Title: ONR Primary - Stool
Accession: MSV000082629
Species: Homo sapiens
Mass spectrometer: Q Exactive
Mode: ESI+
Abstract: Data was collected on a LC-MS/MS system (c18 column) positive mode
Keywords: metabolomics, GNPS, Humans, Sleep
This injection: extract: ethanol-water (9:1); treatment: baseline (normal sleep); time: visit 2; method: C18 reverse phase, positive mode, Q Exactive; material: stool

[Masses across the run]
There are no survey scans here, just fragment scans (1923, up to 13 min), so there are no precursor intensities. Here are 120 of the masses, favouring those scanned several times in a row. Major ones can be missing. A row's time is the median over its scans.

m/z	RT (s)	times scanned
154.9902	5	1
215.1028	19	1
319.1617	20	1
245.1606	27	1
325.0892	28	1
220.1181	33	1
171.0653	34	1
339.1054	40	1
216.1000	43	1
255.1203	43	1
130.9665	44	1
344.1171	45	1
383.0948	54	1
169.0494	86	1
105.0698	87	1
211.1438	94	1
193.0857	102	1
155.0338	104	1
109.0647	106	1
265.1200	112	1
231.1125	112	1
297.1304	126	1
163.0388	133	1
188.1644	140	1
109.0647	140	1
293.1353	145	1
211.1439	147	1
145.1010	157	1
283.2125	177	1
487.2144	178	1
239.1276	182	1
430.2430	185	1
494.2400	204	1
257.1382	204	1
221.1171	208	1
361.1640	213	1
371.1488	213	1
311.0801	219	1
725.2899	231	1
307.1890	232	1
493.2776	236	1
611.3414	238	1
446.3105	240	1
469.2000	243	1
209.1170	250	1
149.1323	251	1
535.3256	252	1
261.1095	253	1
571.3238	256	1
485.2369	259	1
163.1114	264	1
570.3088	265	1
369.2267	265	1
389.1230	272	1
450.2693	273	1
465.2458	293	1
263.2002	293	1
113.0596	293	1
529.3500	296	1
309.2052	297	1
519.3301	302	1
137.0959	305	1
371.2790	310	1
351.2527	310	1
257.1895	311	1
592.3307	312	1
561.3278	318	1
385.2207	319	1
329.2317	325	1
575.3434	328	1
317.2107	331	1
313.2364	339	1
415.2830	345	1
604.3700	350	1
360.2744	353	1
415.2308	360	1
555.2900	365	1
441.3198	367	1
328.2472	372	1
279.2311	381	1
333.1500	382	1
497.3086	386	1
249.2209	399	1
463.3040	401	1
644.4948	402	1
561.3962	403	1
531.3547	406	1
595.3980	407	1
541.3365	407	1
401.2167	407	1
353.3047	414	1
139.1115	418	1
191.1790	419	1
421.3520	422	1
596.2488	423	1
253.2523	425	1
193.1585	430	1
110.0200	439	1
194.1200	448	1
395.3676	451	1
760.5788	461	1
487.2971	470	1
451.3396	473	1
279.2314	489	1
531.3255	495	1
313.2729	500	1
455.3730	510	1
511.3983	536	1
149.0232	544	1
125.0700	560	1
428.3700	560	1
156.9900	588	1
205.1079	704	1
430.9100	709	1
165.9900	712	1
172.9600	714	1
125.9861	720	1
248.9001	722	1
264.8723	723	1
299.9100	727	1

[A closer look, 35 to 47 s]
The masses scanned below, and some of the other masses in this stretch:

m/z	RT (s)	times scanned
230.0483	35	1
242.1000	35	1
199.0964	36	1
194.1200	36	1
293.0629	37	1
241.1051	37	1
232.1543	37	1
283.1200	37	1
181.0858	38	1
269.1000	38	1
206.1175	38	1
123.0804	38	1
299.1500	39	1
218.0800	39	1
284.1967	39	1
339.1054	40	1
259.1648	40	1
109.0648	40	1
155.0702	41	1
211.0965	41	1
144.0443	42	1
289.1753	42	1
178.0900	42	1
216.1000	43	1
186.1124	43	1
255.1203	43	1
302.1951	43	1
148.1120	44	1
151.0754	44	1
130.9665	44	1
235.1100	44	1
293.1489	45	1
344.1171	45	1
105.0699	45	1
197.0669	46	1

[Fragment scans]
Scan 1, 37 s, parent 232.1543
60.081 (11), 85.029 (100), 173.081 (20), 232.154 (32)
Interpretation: [M+H]+ of CAR 4:0, C11H21NO4 (rule-based lipid annotation). Branching and the place of the chain on the backbone are not determined.
Fragment ions: 232.154 = C11H22NO4+ precursor; 173.081 = C8H13O4+ (loss of C3H9N); 85.029 = C4H5O2+; 60.081 = C3H10N+

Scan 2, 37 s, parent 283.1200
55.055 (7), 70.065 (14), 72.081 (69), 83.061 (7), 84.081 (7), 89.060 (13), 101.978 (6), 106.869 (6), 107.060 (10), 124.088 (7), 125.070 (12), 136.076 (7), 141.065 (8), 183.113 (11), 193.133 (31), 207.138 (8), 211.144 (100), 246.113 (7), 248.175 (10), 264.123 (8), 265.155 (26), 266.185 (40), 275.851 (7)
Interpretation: Low-mass fragments fit 136.076 C8H10NO+, 125.070 C6H9N2O+, 107.060 C6H7N2+, 89.060 C4H9O2+, 84.081 C5H10N+, 83.061 C4H7N2+, 72.081 C4H10N+, 70.065 C4H8N+, 55.055 C4H7+.

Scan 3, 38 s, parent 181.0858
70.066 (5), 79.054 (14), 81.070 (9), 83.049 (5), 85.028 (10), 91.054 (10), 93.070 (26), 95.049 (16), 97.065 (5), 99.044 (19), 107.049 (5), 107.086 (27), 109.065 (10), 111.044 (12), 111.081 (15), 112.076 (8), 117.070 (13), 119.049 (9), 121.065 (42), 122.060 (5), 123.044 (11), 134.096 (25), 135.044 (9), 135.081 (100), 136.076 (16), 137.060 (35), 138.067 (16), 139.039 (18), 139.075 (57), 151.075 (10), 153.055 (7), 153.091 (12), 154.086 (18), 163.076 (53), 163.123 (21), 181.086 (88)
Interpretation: Ion formula C10H13O3+; adduct and structure open.
Fragment ions: 181.086 = C10H13O3+ precursor; 163.076 = C10H11O2+ (loss of H2O); 153.091 = C9H13O2+ (loss of CO); 153.055 = C8H9O3+ (loss of C2H4); 151.075 = C9H11O2+ (loss of CH2O); 139.075 = C8H11O2+ (loss of C2H2O); 139.039 = C7H7O3+ (loss of C3H6); 138.067 = C8H10O2+•; 137.060 = C8H9O2+ (loss of C2H4O); 135.081 = C9H11O+ (loss of CH2O2); 135.044 = C8H7O2+ (loss of C2H6O); 123.044 = C7H7O2+ (loss of C3H6O); 121.065 = C8H9O+ (loss of C2H4O2); 119.049 = C8H7O+ (loss of C2H6O2); 117.070 = C9H9+ (loss of CH2O2 + H2O); 111.081 = C7H11O+ (loss of C3H2O2); 111.044 = C6H7O2+ (loss of C4H6O); 109.065 = C7H9O+ (loss of C3H4O2); 107.086 = C8H11+ (loss of C2H2O3); 107.049 = C7H7O+ (loss of C3H6O2); 99.044 = C5H7O2+ (loss of C5H6O); 97.065 = C6H9O+ (loss of C4H4O2); 95.049 = C6H7O+ (loss of C4H6O2); 93.070 = C7H9+ (loss of C3H4O3); 91.054 = C7H7+ (loss of C3H6O3); 85.028 = C4H5O2+ (loss of C6H8O); 83.049 = C5H7O+ (loss of C5H6O2); 81.070 = C6H9+; 79.054 = C6H7+

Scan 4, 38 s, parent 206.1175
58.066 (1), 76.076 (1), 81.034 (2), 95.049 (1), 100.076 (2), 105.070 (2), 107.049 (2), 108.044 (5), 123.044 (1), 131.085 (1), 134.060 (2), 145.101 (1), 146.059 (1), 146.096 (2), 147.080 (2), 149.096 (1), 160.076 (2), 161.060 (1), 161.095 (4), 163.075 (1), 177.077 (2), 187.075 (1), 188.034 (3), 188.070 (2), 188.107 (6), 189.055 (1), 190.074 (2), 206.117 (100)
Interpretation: Ion formula C12H16NO2+; adduct and structure open.
Fragment ions: 206.117 = C12H16NO2+ precursor; 188.107 = C12H14NO+ (loss of H2O); 163.075 = C10H11O2+ (loss of C2H5N); 161.095 = C11H13O+ (loss of CH3NO); 161.060 = C10H9O2+ (loss of C2H7N); 160.076 = C10H10NO+ (loss of C2H6O); 149.096 = C10H13O+ (loss of C2H3NO); 147.080 = C10H11O+ (loss of C2H5NO); 146.096 = C10H12N+ (loss of C2H4O2); 146.059 = C9H8NO+ (loss of C3H8O); 145.101 = C11H13+ (loss of CH3NO2); 134.060 = C8H8NO+ (loss of C4H8O); 131.085 = C10H11+ (loss of C2H5NO2); 123.044 = C7H7O2+ (loss of C5H9N); 108.044 = C6H6NO+ (loss of C6H10O); 107.049 = C7H7O+ (loss of C5H9NO); 105.070 = C8H9+; 100.076 = C5H10NO+; 95.049 = C6H7O+; 81.034 = C5H5O+; 76.076 = C3H10NO+; 58.066 = C3H8N+

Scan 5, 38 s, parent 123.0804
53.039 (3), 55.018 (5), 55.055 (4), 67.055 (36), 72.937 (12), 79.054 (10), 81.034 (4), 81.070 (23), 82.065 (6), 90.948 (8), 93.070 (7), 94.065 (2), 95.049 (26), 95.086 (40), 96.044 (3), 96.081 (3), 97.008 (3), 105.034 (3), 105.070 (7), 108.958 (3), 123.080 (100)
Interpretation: Ion formula C8H11O+; adduct and structure open.
Fragment ions: 123.080 = C8H11O+ precursor; 105.070 = C8H9+ (loss of H2O); 95.086 = C7H11+ (loss of CO); 95.049 = C6H7O+ (loss of C2H4); 93.070 = C7H9+ (loss of CH2O); 81.070 = C6H9+ (loss of C2H2O); 81.034 = C5H5O+ (loss of C3H6); 79.054 = C6H7+ (loss of C2H4O); 67.055 = C5H7+ (loss of C3H4O); 55.055 = C4H7+ (loss of C4H4O); 55.018 = C3H3O+ (loss of C5H8); 53.039 = C4H5+ (loss of C4H6O)

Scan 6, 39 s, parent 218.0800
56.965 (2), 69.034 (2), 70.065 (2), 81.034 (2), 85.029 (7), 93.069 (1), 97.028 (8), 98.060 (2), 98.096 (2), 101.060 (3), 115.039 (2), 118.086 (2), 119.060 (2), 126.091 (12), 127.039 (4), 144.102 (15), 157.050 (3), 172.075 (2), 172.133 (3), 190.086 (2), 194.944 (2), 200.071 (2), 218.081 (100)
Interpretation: Neutral losses: CO to 190.086, CH2O2 to 172.075. Low-mass fragments fit 144.102 C7H14NO2+, 127.039 C6H7O3+, 126.091 C7H12NO+, 115.039 C5H7O3+, 101.060 C5H9O2+, 98.096 C6H12N+, 98.060 C5H8NO+, 97.028 C5H5O2+, 93.069 C7H9+, 85.029 C4H5O2+, 81.034 C5H5O+, 70.065 C4H8N+, 69.034 C4H5O+.

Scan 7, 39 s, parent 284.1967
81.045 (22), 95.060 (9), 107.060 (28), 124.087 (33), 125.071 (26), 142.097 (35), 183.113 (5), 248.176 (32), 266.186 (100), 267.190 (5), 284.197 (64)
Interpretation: Ion C14H26N3O3+, likely [M+H]+ of C14H25N3O3; structure open.
Chance of each structure for C14H25N3O3 [M+H]+: CCCCCC(O)CC(=O)NC(CO)Cc1cnc[nH]1 (in silico) 0.07; CCC(O)CCCCC(=O)NC(CO)Cc1cnc[nH]1 (in silico) 0.03; O=C(CCCCCCCO)NC(CO)Cc1cnc[nH]1 (in silico) 0.03; none of these 0.87
Fragment ions: 284.197 = C14H26N3O3+ precursor; 266.186 = C14H24N3O2+ (loss of H2O); 248.176 = C14H22N3O+ (loss of 2 H2O); 183.113 = C9H15N2O2+; 142.097 = C6H12N3O+; 125.071 = C6H9N2O+; 124.087 = C6H10N3+; 107.060 = C6H7N2+; 95.060 = C5H7N2+; 81.045 = C4H5N2+

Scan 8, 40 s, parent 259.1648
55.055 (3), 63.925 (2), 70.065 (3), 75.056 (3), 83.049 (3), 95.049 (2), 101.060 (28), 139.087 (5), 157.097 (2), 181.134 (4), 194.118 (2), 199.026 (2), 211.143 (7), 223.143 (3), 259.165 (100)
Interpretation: Ion formula probably C12H23N2O4+.
Fragment ions: 259.165 = C12H23N2O4+ precursor; 211.143 = C11H19N2O2+ (loss of CH4O2); 194.118 = C11H16NO2+; 181.134 = C10H17N2O+ (loss of C2H6O3); 157.097 = C7H13N2O2+; 139.087 = C7H11N2O+; 101.060 = C5H9O2+; 95.049 = C6H7O+; 83.049 = C5H7O+; 75.056 = C2H7N2O+; 70.065 = C4H8N+; 55.055 = C4H7+

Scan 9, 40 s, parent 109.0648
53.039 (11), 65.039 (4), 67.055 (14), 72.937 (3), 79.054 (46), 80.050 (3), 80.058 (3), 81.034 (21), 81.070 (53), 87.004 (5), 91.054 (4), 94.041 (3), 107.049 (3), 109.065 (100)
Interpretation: Ion formula C7H9O+; adduct and structure open.
Fragment ions: 109.065 = C7H9O+ precursor; 91.054 = C7H7+ (loss of H2O); 81.070 = C6H9+ (loss of CO); 81.034 = C5H5O+ (loss of C2H4); 79.054 = C6H7+ (loss of CH2O); 67.055 = C5H7+ (loss of C2H2O); 65.039 = C5H5+ (loss of C2H4O); 53.039 = C4H5+ (loss of C3H4O)

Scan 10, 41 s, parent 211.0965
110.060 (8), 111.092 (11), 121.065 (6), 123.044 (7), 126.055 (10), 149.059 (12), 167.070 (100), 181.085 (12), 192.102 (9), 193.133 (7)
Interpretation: Ion formula C11H15O4+; adduct and structure open.
Fragment ions: 181.085 = C10H13O3+ (loss of CH2O); 167.070 = C9H11O3+ (loss of C2H4O); 149.059 = C9H9O2+ (loss of C2H6O2); 123.044 = C7H7O2+ (loss of C4H8O2); 121.065 = C8H9O+ (loss of C3H6O3)

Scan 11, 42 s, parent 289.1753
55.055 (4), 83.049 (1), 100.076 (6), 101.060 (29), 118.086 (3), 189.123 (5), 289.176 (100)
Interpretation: Ion formula C13H25N2O5+; adduct and structure open.
Fragment ions: 289.176 = C13H25N2O5+ precursor; 189.123 = C8H17N2O3+; 118.086 = C5H12NO2+; 101.060 = C5H9O2+; 100.076 = C5H10NO+; 83.049 = C5H7O+; 55.055 = C4H7+

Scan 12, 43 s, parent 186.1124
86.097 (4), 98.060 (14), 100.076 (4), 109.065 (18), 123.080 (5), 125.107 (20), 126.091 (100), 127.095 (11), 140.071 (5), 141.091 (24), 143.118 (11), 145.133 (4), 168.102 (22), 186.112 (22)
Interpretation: Ion formula C9H16NO3+; adduct and structure open.
Fragment ions: 186.112 = C9H16NO3+ precursor; 168.102 = C9H14NO2+ (loss of H2O); 141.091 = C8H13O2+ (loss of CH3NO); 140.071 = C7H10NO2+ (loss of C2H6O); 126.091 = C7H12NO+ (loss of C2H4O2); 123.080 = C8H11O+ (loss of CH5NO2); 109.065 = C7H9O+ (loss of C2H7NO2); 100.076 = C5H10NO+ (loss of C4H6O2); 98.060 = C5H8NO+ (loss of C4H8O2); 86.097 = C5H12N+

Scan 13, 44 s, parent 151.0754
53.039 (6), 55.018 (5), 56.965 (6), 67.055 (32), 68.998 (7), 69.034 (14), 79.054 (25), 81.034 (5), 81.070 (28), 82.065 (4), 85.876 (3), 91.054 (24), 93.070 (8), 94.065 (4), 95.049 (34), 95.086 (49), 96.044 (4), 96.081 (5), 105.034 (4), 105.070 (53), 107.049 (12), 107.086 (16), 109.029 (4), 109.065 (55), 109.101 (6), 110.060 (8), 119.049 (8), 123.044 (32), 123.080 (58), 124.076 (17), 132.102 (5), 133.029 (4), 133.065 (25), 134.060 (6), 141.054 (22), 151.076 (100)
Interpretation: Ion formula C9H11O2+; adduct and structure open.
Fragment ions: 151.076 = C9H11O2+ precursor; 133.065 = C9H9O+ (loss of H2O); 123.080 = C8H11O+ (loss of CO); 123.044 = C7H7O2+ (loss of C2H4); 119.049 = C8H7O+ (loss of CH4O); 109.065 = C7H9O+ (loss of C2H2O); 109.029 = C6H5O2+ (loss of C3H6); 107.086 = C8H11+ (loss of CO2); 107.049 = C7H7O+ (loss of C2H4O); 105.070 = C8H9+ (loss of CH2O2); 105.034 = C7H5O+ (loss of C2H6O); 95.086 = C7H11+ (loss of C2O2); 95.049 = C6H7O+ (loss of C3H4O); 93.070 = C7H9+ (loss of C2H2O2); 91.054 = C7H7+ (loss of C2H4O2); 81.070 = C6H9+ (loss of C3H2O2); 81.034 = C5H5O+ (loss of C4H6O); 79.054 = C6H7+ (loss of C3H4O2); 69.034 = C4H5O+ (loss of C5H6O); 68.998 = C3HO2+ (loss of C6H10); 67.055 = C5H7+ (loss of C4H4O2); 55.018 = C3H3O+ (loss of C6H8O); 53.039 = C4H5+ (loss of C5H6O2)

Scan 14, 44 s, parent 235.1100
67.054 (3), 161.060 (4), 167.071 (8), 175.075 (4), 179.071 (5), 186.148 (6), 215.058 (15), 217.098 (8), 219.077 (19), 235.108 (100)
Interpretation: Low-mass fragments fit 167.071 C9H11O3+, 67.054 C5H7+.

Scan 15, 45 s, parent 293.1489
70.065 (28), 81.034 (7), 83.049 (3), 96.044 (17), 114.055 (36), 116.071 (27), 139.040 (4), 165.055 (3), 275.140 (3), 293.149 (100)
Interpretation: Formula C15H20N2O4 ([M+H]+), rings plus double bonds: 7. No structure assigned.
Fragment ions: 293.149 = C15H21N2O4+ precursor; 275.140 = C15H19N2O3+ (loss of H2O); 165.055 = C9H9O3+; 116.071 = C5H10NO2+; 114.055 = C5H8NO2+; 96.044 = C5H6NO+; 83.049 = C5H7O+; 81.034 = C5H5O+; 70.065 = C4H8N+

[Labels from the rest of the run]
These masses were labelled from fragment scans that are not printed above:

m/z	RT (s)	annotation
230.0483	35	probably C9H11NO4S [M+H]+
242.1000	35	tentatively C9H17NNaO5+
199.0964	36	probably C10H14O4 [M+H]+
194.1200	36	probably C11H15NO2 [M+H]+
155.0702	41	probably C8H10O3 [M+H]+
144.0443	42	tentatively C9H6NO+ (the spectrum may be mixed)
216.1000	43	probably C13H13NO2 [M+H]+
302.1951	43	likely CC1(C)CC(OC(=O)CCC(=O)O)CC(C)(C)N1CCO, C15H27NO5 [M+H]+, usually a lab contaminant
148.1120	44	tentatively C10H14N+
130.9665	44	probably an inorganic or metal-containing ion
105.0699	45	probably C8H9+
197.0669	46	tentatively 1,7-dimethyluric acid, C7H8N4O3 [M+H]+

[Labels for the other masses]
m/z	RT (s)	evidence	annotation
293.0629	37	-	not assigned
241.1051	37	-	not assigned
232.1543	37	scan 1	CAR 4:0, C11H21NO4 [M+H]+
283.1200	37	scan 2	not assigned
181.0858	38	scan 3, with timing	probably [M+H-H2O]+ of the molecule that gives 199.0964 (C10H14O4)
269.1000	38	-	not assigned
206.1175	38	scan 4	C12H16NO2+
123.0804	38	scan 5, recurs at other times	C8H11O+ (perhaps background, or a peak's tail)
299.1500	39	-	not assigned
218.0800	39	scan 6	not assigned
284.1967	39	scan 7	probably C14H25N3O3 [M+H]+
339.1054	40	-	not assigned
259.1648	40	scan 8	tentatively C12H23N2O4+
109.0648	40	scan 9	C7H9O+
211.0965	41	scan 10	C11H15O4+
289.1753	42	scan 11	C13H25N2O5+
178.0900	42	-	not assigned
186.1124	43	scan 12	C9H16NO3+
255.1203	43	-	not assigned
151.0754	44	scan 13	C9H11O2+
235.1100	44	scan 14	not assigned
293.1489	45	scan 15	probably C15H20N2O4 [M+H]+
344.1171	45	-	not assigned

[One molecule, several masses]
- At 36 s, 2 masses probably come from one molecule, C10H14O4: 199.0964 [M+H]+ and 181.0858 [M+H-H2O]+.